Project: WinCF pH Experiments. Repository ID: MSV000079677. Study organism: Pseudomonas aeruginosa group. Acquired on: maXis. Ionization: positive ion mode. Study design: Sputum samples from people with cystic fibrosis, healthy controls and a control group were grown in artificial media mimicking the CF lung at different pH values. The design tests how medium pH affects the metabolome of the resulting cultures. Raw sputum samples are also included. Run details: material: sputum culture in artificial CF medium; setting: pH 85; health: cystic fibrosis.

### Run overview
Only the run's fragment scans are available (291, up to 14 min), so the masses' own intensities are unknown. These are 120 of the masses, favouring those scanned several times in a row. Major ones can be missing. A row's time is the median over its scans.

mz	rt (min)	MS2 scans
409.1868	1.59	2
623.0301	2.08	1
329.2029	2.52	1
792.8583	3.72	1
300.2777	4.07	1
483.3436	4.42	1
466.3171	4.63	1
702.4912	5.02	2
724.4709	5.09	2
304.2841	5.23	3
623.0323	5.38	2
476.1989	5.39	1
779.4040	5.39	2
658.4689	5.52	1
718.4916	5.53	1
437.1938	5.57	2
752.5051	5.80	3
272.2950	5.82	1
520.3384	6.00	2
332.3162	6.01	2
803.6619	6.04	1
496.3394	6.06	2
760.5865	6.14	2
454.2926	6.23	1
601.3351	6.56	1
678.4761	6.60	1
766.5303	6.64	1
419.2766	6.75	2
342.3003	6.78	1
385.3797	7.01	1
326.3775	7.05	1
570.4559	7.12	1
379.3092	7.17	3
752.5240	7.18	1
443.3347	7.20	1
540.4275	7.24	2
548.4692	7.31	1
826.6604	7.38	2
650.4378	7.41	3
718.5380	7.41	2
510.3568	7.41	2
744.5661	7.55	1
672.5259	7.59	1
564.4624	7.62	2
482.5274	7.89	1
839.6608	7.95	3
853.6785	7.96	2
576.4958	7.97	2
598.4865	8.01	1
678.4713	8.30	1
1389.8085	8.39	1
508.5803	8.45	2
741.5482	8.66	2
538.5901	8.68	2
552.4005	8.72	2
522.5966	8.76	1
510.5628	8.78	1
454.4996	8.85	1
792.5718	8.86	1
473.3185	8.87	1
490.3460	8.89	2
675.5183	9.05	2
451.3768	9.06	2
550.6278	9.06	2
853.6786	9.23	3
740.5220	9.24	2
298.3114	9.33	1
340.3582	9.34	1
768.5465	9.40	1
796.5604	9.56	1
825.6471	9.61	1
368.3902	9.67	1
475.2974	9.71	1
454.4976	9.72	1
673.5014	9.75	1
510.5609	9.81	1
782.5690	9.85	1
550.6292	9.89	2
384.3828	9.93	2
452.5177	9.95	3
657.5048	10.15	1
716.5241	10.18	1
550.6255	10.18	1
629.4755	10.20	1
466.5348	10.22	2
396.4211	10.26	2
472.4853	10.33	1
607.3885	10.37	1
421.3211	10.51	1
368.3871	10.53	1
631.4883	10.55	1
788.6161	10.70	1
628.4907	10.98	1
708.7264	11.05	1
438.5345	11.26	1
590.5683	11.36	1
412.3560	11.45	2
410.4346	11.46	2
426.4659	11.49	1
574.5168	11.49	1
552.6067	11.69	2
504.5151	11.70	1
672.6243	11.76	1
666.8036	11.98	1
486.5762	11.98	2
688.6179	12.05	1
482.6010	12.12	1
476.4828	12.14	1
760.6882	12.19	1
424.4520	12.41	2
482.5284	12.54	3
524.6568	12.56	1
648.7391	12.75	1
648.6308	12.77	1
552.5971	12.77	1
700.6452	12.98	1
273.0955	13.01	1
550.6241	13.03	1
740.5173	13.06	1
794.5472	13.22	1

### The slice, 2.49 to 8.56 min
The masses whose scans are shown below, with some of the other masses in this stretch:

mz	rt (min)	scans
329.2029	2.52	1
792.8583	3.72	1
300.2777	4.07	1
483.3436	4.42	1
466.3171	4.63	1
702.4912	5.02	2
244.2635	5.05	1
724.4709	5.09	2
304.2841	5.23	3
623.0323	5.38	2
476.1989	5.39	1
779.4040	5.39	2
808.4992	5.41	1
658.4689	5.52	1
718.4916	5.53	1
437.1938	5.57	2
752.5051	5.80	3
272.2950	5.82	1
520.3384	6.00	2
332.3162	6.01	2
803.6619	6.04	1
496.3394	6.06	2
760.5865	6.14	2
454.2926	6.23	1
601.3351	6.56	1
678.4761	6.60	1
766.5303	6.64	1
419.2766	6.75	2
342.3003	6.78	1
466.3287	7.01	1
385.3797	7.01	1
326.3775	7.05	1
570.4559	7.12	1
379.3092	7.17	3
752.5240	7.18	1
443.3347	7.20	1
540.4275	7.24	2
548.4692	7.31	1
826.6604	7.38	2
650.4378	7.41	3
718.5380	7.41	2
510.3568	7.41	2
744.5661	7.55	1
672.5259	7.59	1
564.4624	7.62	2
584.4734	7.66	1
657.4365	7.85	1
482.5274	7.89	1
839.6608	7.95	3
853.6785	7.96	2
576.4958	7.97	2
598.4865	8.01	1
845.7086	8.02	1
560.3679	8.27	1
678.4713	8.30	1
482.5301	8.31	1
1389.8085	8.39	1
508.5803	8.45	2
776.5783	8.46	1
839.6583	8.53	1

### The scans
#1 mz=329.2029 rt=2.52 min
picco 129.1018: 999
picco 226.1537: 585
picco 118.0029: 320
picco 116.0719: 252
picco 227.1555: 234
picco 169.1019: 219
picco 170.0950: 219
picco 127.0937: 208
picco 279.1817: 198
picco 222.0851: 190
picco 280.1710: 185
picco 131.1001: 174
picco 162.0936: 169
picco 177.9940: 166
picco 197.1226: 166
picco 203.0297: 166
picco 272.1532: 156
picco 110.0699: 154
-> By mass alone: 169.1019 C13H13+.

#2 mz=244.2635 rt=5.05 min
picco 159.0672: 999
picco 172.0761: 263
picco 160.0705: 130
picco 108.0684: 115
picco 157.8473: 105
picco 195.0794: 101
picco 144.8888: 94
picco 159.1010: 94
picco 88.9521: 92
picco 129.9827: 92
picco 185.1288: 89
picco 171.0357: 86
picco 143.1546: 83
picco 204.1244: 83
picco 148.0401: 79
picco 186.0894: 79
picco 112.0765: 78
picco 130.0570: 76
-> Best ion formula, uncertain: C15H34NO+. Much of the strong signal is not assigned to this ion.

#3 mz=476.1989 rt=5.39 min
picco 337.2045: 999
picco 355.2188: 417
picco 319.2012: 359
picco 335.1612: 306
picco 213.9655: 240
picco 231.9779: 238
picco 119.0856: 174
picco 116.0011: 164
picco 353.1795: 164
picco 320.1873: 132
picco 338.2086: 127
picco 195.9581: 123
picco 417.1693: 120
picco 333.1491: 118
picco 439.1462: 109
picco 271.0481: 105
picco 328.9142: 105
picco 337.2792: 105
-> By mass alone: 119.0856 C9H11+.

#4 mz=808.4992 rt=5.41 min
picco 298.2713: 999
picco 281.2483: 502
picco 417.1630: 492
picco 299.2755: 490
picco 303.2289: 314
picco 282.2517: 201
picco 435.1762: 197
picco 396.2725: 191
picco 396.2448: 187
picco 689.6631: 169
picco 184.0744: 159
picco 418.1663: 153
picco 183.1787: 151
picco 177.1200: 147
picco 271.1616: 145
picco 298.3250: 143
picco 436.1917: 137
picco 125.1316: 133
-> By mass alone: 125.1316 C9H17+.

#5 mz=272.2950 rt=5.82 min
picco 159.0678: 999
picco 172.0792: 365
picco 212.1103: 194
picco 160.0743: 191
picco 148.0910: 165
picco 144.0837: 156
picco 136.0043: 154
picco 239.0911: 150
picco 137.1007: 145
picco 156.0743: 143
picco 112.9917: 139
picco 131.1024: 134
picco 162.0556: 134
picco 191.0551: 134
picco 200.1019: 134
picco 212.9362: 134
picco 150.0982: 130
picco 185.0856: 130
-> Best ion formula, uncertain: C17H38NO+. Much of the strong signal is not assigned to this ion.

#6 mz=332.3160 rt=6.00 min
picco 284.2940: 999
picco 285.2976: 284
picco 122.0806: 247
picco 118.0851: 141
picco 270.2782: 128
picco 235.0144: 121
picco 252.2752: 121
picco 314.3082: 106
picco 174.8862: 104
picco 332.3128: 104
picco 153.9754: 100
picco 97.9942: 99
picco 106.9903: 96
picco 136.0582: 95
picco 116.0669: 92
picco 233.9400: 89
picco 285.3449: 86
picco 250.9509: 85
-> The ion is C19H42NO3+. (p = 0.95).
Peak formulas, by exact mass: 118.0851: C5H12NO2+; 122.0806: C4H12NO3+; 270.2782: C17H36NO+ loss of C2H6O2; 284.2940: C18H38NO+ loss of CH4O2; 332.3128: C19H42NO3+ (precursor)

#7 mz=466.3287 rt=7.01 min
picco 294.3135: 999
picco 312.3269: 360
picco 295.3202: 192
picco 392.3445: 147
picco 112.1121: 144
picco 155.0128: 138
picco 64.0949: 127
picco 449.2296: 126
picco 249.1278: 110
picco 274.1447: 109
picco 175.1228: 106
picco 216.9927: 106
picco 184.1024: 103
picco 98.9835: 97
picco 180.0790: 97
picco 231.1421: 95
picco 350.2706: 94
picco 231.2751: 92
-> Best ion formula, uncertain: C23H49NO6P+. (p = 0.85).
Peak formulas, by exact mass: 98.9835: H4O4P+; 112.1121: C7H14N+; 180.0790: C6H15NO3P+; 294.3135: C20H40N+ loss of C3H9O6P; 312.3269: C20H42NO+ loss of C3H7O5P; 350.2706: C21H36NO3+

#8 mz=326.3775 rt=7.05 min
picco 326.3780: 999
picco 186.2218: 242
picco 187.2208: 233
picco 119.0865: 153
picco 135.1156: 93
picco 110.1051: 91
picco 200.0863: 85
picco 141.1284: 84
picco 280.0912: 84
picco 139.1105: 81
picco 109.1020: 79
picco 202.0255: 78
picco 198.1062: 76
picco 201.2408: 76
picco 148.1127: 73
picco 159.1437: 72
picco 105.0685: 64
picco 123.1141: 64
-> Best ion formula, uncertain: C22H48N+.

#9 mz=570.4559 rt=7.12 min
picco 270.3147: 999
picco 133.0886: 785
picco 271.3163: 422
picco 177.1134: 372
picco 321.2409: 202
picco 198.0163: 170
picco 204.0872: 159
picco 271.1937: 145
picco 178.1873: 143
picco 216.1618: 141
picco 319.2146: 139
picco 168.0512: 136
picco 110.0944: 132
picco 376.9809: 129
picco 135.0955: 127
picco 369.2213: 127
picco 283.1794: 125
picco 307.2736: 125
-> The ion is C29H64NO9+. A better scan would help confirm this.

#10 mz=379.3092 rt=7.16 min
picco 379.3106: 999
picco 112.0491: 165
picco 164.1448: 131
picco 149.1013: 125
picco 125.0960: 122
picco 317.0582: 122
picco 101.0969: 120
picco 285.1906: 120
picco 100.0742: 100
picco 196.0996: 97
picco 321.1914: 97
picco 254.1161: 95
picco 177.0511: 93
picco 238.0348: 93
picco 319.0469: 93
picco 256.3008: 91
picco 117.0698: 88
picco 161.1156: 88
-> By mass alone: 117.0698 C9H9+, 101.0969 C6H13O+.

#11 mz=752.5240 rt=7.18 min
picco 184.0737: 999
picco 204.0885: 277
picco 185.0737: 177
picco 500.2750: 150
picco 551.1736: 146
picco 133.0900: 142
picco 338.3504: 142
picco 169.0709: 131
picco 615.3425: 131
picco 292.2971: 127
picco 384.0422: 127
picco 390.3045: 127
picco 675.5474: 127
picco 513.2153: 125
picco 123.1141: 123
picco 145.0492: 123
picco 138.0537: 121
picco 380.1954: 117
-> Lipid: PC 34:5 (C42H74NO8P, [M+H]+). Only the total of carbons and double bonds is known.
Peak formulas, by exact mass: 145.0492: C6H9O4+; 184.0737: C5H15NO4P+; 500.2750: C25H43NO7P+

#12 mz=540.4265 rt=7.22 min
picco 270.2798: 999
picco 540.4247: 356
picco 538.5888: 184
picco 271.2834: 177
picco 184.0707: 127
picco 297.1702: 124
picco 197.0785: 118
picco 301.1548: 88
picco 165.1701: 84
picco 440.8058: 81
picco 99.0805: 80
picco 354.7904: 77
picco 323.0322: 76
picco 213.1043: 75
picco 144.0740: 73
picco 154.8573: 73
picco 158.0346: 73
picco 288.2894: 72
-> Best ion formula, uncertain: C31H58NO6+. (p = 0.57).
Peak formulas, by exact mass: 99.0805: C6H11O+; 270.2798: C17H36NO+; 288.2894: C17H38NO2+; 297.1702: C16H25O5+; 540.4247: C31H58NO6+ (precursor)

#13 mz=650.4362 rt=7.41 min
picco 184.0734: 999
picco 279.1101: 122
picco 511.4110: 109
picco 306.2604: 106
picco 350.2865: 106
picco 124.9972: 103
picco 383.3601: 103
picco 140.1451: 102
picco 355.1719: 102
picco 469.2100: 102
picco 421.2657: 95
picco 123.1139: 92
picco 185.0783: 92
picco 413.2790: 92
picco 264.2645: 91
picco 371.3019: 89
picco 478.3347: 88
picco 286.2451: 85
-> Best ion formula, uncertain: C33H65NO9P+. A better scan would help confirm this. (p = 0.72).
Peak formulas, by exact mass: 184.0734: C5H15NO4P+; 279.1101: C14H17NO5+•; 413.2790: C23H42O4P+; 511.4110: C27H60O6P+ loss of C6H5NO3

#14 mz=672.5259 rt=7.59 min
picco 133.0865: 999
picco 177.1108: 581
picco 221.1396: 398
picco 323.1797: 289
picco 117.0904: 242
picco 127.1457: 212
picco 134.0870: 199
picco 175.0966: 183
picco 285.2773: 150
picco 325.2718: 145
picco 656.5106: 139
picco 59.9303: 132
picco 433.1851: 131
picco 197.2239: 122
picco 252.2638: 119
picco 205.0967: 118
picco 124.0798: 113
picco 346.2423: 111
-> Best ion formula, uncertain: C34H74NO11+. (p = 0.69).
Possible structures for C34H70O11 [M+NH4]+ (probability): CCCCCCCCCCCCCCOCCOCCOCCOCCOCCOCCOCCOCCOCCOCCO: 18%; CCCCCCCCCCOCCOCCOCCOCCOCCOCCOCCOCCOCCOCCOCCCC: 5%; CCCCCCCCCCCCOCCOCCOCCOCCOCCOCCOCCOCCOCCOCCOCC: 4%; CCCCCCCOCCOCCOCCOCCOCCOCCOCCOCCOCCOCCOCCCCCCC: 4%; CCCCCCCCOCCOCCOCCOCCOCCOCCOCCOCCOCCOCCOCCCCCC: 4%; other: 65%
Peak formulas, by exact mass: 117.0904: C6H13O2+; 133.0865: C6H13O3+; 175.0966: C8H15O4+; 177.1108: C8H17O4+; 221.1396: C10H21O5+; 285.2773: C18H37O2+; 325.2718: C20H37O3+

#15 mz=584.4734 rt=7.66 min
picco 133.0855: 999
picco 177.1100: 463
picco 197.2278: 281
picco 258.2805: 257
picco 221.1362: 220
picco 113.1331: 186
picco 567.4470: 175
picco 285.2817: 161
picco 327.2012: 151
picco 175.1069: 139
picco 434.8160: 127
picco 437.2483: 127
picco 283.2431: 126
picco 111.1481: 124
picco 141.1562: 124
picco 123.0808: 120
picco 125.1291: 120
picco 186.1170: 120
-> Best ion formula, uncertain: C30H66NO9+.

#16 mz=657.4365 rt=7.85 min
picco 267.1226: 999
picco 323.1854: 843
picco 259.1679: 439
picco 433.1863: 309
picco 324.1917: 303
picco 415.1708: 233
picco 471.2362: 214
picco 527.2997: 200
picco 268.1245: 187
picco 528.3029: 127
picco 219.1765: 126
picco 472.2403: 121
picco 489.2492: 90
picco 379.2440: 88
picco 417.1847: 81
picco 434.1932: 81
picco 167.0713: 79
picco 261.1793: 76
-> [M+H]+ of C39H60O8; a weak lead is CC(C)(C)c1cc(CCC(=O)OCC(CO)(CO)COC(=O)CCc2cc(C(C)(C)C)c(O)c(C(C)(C)C)c2)cc(C(C)(C)C)c1O or something close to it. (p = 0.51).
Possible structures for C39H60O8 [M+H]+ (probability): CC(C)(C)c1cc(CCC(=O)OCC(CO)(CO)COC(=O)CCc2cc(C(C)(C)C)c(O)c(C(C)(C)C)c2)cc(C(C)(C)C)c1O: 36%; CC(C)(C)c1cc(CCC(=O)OCC(C)(COC(=O)CCc2cc(C(C)(C)C)c(O)c(C(C)(C)C)c2)C(O)O)cc(C(C)(C)C)c1O: 7%; other: 57%
Peak formulas, by exact mass: 259.1679: C17H23O2+; 267.1226: C14H19O5+; 323.1854: C18H27O5+; 433.1863: C23H29O8+; 471.2362: C27H35O7+ loss of C12H26O; 489.2492: C27H37O8+ loss of C12H24; 527.2997: C31H43O7+ loss of C8H18O

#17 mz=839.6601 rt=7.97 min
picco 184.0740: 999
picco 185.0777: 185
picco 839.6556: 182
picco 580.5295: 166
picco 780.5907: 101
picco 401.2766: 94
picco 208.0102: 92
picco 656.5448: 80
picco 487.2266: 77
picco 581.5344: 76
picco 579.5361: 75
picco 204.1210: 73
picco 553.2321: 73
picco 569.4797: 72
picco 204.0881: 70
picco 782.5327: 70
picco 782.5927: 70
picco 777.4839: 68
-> Tentatively the lipid PC O-40:5 (C48H88NO7P, [M+NH4]+). A better scan would help confirm this. (p = 0.61).
Peak formulas, by exact mass: 184.0740: C5H15NO4P+; 401.2766: C17H42N2O6P+; 580.5295: C36H70NO4+; 780.5907: C45H83NO7P+ loss of C3H9N; 839.6556: C48H92N2O7P+ (precursor)

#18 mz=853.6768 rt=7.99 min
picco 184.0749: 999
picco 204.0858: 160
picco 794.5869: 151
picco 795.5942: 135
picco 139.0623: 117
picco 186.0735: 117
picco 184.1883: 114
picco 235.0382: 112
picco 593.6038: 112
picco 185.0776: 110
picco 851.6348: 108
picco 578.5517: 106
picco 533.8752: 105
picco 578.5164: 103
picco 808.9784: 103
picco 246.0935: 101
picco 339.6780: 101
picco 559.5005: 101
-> Tentatively the lipid SM 44:4;O3 (C49H93N2O7P, [M+H]+). (p = 0.62).
Peak formulas, by exact mass: 184.0749: C12H10NO+; 578.5164: C36H68NO4+; 578.5517: C37H72NO3+; 593.6038: C43H77+

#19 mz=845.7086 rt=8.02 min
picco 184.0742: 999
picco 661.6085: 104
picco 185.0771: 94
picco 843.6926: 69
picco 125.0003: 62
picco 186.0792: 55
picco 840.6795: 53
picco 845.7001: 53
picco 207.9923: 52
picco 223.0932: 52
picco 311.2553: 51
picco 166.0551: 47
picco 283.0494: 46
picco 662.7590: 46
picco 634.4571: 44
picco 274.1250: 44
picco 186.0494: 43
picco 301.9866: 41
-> Likely formula C48H94NO7P ([M+NH4]+, ion C48H98N2O7P+). (p = 0.74).
Peak formulas, by exact mass: 125.0003: C2H6O4P+; 845.7001: C48H98N2O7P+ (precursor)

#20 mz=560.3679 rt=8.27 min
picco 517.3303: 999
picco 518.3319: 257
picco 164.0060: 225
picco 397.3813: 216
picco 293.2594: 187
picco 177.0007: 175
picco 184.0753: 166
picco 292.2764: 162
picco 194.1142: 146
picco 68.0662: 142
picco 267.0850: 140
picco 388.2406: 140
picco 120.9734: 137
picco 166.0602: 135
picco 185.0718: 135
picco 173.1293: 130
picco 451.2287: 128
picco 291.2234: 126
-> Best ion formula, uncertain: C27H56NNaO7P+.

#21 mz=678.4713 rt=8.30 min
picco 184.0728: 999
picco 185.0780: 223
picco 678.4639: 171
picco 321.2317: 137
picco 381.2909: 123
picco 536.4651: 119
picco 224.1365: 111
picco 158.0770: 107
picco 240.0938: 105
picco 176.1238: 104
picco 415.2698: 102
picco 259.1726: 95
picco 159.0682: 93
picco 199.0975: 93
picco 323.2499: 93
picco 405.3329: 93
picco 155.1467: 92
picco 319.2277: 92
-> Best ion formula, uncertain: C35H69NO9P+. (p = 0.57).
Peak formulas, by exact mass: 184.0728: C5H15NO4P+; 199.0975: C10H15O4+; 319.2277: C20H31O3+; 536.4651: C33H62NO4+ loss of C2H7O5P; 678.4639: C35H69NO9P+ (precursor)

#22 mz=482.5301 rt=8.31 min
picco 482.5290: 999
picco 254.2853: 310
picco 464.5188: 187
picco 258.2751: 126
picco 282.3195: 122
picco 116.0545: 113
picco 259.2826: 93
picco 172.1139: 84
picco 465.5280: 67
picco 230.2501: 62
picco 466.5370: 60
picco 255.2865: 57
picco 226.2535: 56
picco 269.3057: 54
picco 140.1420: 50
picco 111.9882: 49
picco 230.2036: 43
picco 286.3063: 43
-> Losses from the precursor: H2O to 464.5188.

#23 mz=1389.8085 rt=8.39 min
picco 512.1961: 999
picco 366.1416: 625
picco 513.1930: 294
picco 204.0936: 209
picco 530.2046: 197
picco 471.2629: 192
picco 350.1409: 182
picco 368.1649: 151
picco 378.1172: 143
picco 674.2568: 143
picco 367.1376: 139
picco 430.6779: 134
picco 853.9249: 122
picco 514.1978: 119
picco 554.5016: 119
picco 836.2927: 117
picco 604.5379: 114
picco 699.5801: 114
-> Best ion formula, uncertain: C66H121N2O28+. (p = 0.68). Class: Sphingolipids.
Possible structures for C66H120N2O28 [M+H]+ (probability): Fuc-GA1 t18:0/16:1, CCCCCCCCCC=CCCCCC(=O)NC(COC1OC(CO)C(OC2OC(CO)C(OC3OC(CO)C(O)C(OC4OC(CO)C(O)C(O)C4OC4OC(C)C(O)C(O)C4O)C3NC(C)=O)C(O)C2O)C(O)C1O)C(O)C(O)CCCCCCCCCCCCCC: 8%; NOR1 d18:0/16:1, CCCCCCCCCC=CCCCCC(=O)NC(COC1OC(CO)C(OC2OC(CO)C(OC3OC(CO)C(O)C(OC4OC(CO)C(OC5OC(CO)C(O)C(O)C5O)C(O)C4NC(C)=O)C3O)C(O)C2O)C(O)C1O)C(O)CCCCCCCCCCCCCCC: 4%; GalGb4Cer d18:1/16:0, CCCCCCCCCCCCCC=CC(O)C(COC1OC(CO)C(OC2OC(CO)C(OC3OC(CO)C(O)C(OC4OC(CO)C(O)C(OC5OC(CO)C(O)C(O)C5O)C4NC(C)=O)C3O)C(O)C2O)C(O)C1O)NC(=O)CCCCCCCCCCCCCCC: 4%; NOR1 d18:1/16:0, CCCCCCCCCCCCCC=CC(O)C(COC1OC(CO)C(OC2OC(CO)C(OC3OC(CO)C(O)C(OC4OC(CO)C(OC5OC(CO)C(O)C(O)C5O)C(O)C4NC(C)=O)C3O)C(O)C2O)C(O)C1O)NC(=O)CCCCCCCCCCCCCCC: 4%; other: 80%
Peak formulas, by exact mass: 204.0936: C16H12+•; 350.1409: C24H18N2O+•; 367.1376: C18H23O8+; 368.1649: C25H22NO2+; 378.1172: C18H20NO8+; 471.2629: C30H35N2O3+; 512.1961: C20H34NO14+

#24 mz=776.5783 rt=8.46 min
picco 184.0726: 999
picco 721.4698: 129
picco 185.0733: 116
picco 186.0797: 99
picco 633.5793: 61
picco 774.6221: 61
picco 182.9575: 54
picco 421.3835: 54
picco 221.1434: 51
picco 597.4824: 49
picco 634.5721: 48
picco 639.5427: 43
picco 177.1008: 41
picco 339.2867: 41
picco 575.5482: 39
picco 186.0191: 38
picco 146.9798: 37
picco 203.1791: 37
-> Likely the lipid PC 34:1;O (C42H82NO9P, [M+H]+). (p = 0.74).
Peak formulas, by exact mass: 184.0726: C5H15NO4P+; 421.3835: C31H49+; 633.5793: C41H77O4+ loss of CH6NO5P

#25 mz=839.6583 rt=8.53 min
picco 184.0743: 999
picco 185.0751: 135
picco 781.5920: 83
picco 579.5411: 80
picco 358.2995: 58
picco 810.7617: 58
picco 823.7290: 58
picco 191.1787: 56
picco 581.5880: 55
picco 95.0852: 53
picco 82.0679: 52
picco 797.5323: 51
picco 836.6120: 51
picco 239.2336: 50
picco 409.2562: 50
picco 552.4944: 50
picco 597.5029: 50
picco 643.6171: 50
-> Tentatively the lipid PC O-40:5 (C48H88NO7P, [M+NH4]+). A better scan would help confirm this. (p = 0.59).
Peak formulas, by exact mass: 95.0852: C7H11+; 191.1787: C14H23+; 552.4944: C34H66NO4+; 597.5029: C36H70O4P+

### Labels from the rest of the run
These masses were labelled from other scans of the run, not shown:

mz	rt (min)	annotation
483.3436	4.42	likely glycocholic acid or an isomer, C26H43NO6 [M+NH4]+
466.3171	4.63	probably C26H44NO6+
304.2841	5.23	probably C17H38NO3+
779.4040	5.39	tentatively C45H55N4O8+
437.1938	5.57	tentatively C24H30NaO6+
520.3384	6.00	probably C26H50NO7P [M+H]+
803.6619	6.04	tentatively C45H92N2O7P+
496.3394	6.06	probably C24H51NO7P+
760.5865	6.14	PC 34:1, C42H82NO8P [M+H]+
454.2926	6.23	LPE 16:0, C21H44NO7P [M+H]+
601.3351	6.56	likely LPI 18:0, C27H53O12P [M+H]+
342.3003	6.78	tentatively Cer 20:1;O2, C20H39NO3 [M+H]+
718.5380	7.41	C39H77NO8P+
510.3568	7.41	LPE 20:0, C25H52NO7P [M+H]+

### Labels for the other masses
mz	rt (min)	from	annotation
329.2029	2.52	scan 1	unlabelled
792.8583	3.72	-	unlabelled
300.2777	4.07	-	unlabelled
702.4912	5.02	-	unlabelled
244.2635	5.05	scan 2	tentatively C15H34NO+ (the spectrum may be mixed)
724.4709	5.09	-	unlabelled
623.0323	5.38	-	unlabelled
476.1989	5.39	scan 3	unlabelled
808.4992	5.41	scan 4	unlabelled
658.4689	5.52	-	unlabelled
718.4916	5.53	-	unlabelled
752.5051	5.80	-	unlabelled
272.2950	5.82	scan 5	tentatively C17H38NO+ (the spectrum may be mixed)
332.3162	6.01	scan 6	C19H42NO3+
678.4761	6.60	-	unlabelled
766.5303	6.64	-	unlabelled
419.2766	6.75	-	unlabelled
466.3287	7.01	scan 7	tentatively C23H49NO6P+
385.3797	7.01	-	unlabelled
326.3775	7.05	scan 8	tentatively C22H48N+
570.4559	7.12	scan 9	probably C29H64NO9+
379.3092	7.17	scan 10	unlabelled
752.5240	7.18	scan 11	PC 34:5, C42H74NO8P [M+H]+
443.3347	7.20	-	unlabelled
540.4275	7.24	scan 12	tentatively C31H58NO6+
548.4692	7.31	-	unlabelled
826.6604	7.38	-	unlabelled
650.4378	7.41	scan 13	tentatively C33H65NO9P+
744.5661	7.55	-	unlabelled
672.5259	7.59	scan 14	tentatively C34H74NO11+
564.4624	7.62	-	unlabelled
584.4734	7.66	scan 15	tentatively C30H66NO9+
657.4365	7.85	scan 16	tentatively CC(C)(C)c1cc(CCC(=O)OCC(CO)(CO)COC(=O)CCc2cc(C(C)(C)C)c(O)c(C(C)(C)C)c2)cc(C(C)(C)C)c1O or an isomer, C39H60O8 [M+H]+, usually a lab contaminant
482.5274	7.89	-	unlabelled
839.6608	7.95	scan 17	tentatively PC O-40:5, C48H88NO7P [M+NH4]+
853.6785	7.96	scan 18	tentatively SM 44:4;O3, C49H93N2O7P [M+H]+
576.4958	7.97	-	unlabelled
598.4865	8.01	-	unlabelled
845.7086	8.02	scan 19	probably C48H94NO7P [M+NH4]+
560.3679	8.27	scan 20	tentatively C27H56NNaO7P+
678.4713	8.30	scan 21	tentatively C35H69NO9P+
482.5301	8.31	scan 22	unlabelled
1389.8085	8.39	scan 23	tentatively C66H121N2O28+
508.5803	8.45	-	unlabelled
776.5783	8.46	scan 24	likely PC 34:1;O, C42H82NO9P [M+H]+
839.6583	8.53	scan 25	tentatively PC O-40:5, C48H88NO7P [M+NH4]+